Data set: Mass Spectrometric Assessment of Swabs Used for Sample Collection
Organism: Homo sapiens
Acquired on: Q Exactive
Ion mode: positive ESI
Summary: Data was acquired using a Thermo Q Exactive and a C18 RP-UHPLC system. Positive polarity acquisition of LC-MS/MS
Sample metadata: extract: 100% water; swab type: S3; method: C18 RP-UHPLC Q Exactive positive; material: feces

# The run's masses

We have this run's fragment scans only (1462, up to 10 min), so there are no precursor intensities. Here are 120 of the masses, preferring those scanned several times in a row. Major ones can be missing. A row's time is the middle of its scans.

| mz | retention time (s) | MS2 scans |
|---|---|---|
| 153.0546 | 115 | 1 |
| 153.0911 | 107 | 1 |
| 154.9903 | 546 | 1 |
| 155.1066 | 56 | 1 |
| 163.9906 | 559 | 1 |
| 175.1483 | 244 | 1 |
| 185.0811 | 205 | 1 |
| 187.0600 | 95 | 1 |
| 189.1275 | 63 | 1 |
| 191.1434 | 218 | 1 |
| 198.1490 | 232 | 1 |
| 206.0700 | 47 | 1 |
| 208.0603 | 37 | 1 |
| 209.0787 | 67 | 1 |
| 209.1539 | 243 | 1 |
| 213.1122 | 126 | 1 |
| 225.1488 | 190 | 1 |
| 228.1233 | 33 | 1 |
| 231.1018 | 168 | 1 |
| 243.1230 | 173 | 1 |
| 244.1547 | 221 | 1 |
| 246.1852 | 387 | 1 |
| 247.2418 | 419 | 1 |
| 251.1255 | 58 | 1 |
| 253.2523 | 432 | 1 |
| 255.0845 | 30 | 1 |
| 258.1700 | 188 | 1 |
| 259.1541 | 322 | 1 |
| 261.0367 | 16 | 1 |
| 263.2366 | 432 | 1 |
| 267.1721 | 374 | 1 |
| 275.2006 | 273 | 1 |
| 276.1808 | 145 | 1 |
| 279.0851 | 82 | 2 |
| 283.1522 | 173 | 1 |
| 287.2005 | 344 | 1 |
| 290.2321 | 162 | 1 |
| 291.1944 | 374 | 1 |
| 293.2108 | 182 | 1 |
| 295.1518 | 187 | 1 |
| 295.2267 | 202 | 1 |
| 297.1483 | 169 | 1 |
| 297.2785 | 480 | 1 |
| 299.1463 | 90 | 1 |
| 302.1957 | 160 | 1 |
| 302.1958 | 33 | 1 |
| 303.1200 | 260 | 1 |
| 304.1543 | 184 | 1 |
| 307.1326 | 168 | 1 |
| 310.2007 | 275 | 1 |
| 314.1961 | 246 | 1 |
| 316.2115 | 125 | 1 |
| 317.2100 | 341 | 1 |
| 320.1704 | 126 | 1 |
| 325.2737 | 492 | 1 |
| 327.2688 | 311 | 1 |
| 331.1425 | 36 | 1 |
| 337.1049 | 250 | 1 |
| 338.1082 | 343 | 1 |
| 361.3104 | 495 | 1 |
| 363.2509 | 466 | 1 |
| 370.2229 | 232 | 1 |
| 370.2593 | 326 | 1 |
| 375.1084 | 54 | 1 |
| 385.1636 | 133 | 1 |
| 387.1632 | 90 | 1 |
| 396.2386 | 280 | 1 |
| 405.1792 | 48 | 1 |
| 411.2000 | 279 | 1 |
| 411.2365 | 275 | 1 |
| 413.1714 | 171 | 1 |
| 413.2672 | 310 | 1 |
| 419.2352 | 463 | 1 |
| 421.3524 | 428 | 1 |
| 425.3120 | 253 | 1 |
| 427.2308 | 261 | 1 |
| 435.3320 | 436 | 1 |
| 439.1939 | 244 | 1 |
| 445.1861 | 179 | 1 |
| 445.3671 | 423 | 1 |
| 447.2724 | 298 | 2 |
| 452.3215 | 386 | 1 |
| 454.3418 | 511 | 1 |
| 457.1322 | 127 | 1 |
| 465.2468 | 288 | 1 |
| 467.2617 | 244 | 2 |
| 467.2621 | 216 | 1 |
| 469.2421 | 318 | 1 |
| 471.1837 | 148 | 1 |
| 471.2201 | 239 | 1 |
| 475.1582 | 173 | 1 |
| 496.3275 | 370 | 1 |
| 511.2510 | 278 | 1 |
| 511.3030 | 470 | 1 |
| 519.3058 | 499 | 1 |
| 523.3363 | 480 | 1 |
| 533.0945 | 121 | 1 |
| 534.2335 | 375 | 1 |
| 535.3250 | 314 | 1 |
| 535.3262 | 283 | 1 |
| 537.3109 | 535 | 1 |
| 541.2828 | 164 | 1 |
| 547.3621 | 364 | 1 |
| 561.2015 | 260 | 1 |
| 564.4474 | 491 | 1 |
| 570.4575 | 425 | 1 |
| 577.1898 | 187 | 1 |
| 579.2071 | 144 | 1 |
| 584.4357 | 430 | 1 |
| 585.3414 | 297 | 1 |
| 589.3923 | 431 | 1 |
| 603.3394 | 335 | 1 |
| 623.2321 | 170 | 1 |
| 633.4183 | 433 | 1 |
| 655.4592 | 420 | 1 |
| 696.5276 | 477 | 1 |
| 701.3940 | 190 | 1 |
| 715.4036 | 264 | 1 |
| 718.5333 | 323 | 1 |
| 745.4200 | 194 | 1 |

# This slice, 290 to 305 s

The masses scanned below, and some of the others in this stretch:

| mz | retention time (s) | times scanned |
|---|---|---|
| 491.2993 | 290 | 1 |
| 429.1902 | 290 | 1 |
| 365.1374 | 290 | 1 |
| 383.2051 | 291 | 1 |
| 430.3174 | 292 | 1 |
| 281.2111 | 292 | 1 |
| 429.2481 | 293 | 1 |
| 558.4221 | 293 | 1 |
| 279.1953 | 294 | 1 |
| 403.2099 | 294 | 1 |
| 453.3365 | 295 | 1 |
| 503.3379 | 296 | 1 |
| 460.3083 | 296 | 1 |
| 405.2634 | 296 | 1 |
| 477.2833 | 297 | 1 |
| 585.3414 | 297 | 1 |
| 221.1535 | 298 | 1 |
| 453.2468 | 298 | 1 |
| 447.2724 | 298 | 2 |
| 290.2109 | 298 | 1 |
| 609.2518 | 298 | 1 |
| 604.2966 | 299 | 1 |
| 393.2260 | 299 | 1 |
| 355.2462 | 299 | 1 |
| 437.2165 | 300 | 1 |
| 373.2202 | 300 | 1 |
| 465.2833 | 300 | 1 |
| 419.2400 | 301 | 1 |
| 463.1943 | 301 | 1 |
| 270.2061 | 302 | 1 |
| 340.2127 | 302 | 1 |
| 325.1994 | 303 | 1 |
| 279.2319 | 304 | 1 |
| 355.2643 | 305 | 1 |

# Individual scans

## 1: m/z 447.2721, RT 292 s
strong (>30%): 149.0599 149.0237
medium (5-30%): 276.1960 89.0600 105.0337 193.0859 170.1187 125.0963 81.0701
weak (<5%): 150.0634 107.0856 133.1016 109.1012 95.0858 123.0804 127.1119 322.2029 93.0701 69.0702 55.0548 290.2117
Fragments with one fitting formula: 125.0963 C8H13O+, 89.0600 C4H9O2+, 81.0701 C6H9+. No formula scored well. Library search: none.

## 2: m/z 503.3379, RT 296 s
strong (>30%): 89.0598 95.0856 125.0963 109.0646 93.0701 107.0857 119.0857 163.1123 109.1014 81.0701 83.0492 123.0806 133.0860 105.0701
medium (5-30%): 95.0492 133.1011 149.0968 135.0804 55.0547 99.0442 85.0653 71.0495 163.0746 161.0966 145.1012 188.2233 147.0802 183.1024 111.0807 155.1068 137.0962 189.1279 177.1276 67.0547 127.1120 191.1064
Best ion formula, uncertain: C30H47O6+.

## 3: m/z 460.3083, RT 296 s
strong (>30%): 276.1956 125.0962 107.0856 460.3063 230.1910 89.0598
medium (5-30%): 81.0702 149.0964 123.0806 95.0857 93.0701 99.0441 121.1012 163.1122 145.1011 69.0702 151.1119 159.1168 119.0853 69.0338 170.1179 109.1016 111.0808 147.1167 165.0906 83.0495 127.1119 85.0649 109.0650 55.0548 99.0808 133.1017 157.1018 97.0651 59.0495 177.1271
Fragments with one fitting formula: 149.0964 C10H13O+, 125.0962 C8H13O+, 107.0856 C8H11+, 89.0598 C4H9O2+, 81.0702 C6H9+. No formula scored well. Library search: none.

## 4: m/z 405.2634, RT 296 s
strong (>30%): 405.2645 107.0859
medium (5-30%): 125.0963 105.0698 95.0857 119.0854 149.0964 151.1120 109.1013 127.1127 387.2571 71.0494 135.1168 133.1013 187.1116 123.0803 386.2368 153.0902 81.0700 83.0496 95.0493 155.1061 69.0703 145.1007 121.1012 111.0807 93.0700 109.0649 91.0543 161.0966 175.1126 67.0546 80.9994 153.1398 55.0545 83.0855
Peaks explained: 149.0964 C10H13O+, 125.0963 C8H13O+, 119.0854 C9H11+, 107.0859 C8H11+, 105.0698 C8H9+, 95.0857 C7H11+. C24H37O5+; most likely C24H36O5 as [M+H]+. No structure assigned.

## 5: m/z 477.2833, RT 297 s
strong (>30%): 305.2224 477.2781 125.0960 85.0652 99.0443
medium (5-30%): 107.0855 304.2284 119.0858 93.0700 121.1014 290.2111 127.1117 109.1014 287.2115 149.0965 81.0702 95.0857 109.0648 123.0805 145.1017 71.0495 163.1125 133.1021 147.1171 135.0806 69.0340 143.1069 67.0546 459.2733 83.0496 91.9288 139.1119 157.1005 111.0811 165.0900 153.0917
Fragments with one fitting formula: 119.0858 C9H11+, 107.0855 C8H11+, 99.0443 C5H7O2+, 93.0700 C7H9+, 85.0652 C5H9O+. No formula scored well. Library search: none.

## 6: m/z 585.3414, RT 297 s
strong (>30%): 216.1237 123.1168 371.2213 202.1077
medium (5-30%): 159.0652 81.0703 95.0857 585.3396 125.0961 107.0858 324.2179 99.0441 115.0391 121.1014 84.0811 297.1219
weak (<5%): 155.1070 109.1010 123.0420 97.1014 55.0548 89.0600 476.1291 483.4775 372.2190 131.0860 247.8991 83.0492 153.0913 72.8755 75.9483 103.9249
Best ion formula, uncertain: C29H49N2O10+.

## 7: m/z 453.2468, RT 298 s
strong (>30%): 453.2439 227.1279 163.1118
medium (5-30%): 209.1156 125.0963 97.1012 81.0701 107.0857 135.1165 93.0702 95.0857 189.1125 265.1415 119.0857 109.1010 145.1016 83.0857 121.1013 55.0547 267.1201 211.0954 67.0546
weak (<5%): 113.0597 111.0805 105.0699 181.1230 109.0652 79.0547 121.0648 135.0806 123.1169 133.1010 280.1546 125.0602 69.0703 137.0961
Possibly a dimer of the ion at 227.1279. Fragments with one fitting formula: 163.1118 C11H15O+, 125.0963 C8H13O+, 107.0857 C8H11+, 97.1012 C7H13+, 81.0701 C6H9+. Candidate ion formulas, none certain: C22H38NaO8+, score 0.12. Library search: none.

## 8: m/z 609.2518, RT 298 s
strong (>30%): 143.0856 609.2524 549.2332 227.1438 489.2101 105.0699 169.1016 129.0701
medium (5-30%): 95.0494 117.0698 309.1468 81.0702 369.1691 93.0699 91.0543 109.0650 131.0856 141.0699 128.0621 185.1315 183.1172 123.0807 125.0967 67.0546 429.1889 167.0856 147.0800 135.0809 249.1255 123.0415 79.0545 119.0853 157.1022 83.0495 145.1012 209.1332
Mass differences fit C2H4O2 to 549.2332. C28H42NaO13+; most likely C28H42O13 as [M+Na]+. No structure assigned.

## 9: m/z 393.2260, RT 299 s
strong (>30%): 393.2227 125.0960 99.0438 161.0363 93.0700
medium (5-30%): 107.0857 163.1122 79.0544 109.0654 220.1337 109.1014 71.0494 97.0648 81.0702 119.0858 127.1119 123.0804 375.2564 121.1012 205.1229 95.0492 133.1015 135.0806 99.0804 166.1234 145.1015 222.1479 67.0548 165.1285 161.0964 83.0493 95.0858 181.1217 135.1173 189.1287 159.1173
Fragments with one fitting formula: 163.1122 C11H15O+, 109.0654 C7H9O+, 107.0857 C8H11+, 93.0700 C7H9+, 79.0544 C6H7+. No formula scored well. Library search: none. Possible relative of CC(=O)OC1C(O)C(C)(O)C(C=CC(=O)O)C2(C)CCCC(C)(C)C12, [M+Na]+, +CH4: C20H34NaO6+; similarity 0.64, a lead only.

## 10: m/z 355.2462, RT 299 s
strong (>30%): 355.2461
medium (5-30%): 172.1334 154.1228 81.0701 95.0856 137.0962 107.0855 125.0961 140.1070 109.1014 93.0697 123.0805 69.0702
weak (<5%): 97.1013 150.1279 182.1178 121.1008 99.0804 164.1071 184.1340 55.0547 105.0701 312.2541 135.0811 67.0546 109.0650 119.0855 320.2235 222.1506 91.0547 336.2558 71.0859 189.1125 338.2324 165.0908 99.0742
Fragments with one fitting formula: 154.1228 C9H16NO+, 137.0962 C9H13O+, 107.0855 C8H11+, 95.0856 C7H11+, 81.0701 C6H9+. No formula scored well. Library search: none.

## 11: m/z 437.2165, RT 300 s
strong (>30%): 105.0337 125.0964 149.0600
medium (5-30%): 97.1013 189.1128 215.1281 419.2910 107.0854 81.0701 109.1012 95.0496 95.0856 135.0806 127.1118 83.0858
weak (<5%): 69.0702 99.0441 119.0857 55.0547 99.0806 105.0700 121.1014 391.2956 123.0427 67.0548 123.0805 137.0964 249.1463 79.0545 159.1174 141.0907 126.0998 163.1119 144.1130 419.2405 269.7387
Fragments: 215.1281 C11H19O4+, 189.1128 C9H17O4+, 149.0600 C9H9O2+, 125.0964 C8H13O+, 105.0337 C7H5O+, 97.1013 C7H13+. Best ion formula, uncertain: C23H33O8+.

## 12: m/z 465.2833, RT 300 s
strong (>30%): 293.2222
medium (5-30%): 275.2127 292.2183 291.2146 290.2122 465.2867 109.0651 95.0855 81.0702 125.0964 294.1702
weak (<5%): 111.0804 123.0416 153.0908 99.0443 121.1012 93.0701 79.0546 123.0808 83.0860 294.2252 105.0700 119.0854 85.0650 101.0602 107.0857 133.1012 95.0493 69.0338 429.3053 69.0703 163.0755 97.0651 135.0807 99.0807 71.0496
Fragments with one fitting formula: 125.0964 C8H13O+, 109.0651 C7H9O+, 95.0855 C7H11+, 81.0702 C6H9+. No formula scored well. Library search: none.

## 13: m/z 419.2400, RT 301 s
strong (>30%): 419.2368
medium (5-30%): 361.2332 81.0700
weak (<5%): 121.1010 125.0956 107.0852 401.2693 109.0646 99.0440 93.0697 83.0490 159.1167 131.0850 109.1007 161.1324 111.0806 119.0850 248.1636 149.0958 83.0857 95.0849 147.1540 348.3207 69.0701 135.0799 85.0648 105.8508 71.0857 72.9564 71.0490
Fragments with one fitting formula: 159.1167 C12H15+, 121.1010 C9H13+, 107.0852 C8H11+, 93.0697 C7H9+, 81.0700 C6H9+. Candidate ion formulas, none certain: C19H35N2O8+, score 0.10. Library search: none.

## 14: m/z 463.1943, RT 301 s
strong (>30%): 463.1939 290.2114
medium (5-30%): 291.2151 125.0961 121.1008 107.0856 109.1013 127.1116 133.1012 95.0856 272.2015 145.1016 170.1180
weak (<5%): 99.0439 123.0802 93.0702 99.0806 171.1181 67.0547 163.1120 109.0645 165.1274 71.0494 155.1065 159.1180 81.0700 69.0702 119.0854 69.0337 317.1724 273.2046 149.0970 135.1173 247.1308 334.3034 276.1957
Best ion formula, uncertain: C22H32NaO9+. This scan alone may not settle the call.

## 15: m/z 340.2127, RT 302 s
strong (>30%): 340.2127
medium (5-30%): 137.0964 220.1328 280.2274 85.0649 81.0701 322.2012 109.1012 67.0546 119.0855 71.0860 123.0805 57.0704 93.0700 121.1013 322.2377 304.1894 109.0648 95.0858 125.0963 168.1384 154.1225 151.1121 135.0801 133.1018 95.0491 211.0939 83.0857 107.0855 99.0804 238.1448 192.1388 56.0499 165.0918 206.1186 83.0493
Best ion formula, uncertain: C18H30NO5+. This scan alone may not settle the call.

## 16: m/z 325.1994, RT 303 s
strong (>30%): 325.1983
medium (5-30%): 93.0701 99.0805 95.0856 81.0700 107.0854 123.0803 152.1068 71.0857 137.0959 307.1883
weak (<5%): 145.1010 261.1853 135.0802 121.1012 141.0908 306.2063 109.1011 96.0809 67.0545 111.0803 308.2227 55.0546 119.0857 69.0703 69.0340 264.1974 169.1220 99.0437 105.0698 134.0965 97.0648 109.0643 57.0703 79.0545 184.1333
Mass differences fit H2O to 307.1883. Fragments with one fitting formula: 107.0854 C8H11+, 99.0805 C6H11O+, 95.0856 C7H11+, 93.0701 C7H9+, 81.0700 C6H9+. No formula scored well. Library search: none.

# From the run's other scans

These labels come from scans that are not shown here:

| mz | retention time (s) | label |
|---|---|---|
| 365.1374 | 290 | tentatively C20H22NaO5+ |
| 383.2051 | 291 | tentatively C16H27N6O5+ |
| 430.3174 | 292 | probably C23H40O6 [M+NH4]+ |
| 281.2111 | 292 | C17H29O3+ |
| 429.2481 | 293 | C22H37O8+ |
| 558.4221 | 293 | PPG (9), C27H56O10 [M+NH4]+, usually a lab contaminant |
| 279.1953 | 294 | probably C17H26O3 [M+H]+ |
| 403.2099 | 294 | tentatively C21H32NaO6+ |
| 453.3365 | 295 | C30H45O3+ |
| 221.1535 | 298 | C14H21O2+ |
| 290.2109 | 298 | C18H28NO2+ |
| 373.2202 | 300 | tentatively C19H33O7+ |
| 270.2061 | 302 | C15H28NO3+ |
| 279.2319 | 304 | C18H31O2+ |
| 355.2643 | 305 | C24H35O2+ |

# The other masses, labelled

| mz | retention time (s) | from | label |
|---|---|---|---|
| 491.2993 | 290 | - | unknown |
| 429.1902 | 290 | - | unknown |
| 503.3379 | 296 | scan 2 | tentatively C30H47O6+ |
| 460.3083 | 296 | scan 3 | unknown |
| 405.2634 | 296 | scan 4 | probably C24H36O5 [M+H]+ |
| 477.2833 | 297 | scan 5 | unknown |
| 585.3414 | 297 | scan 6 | tentatively C29H49N2O10+ |
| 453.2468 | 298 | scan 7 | unknown |
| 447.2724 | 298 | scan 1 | unknown |
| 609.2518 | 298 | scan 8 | probably C28H42O13 [M+Na]+ |
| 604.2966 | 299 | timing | probably [M+NH4]+ of the molecule that gives 609.2518 (C28H42O13) |
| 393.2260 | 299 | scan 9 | unknown |
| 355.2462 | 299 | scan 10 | unknown |
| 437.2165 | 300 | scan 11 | tentatively C23H33O8+ |
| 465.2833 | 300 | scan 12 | unknown |
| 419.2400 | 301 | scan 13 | unknown |
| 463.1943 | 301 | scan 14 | tentatively C22H32NaO9+ |
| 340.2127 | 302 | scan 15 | tentatively C18H30NO5+ |
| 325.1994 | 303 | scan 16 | unknown |

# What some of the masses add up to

- At 298 s, 2 masses probably come from one molecule, C28H42O13: 609.2518 [M+Na]+ and 604.2966 [M+NH4]+.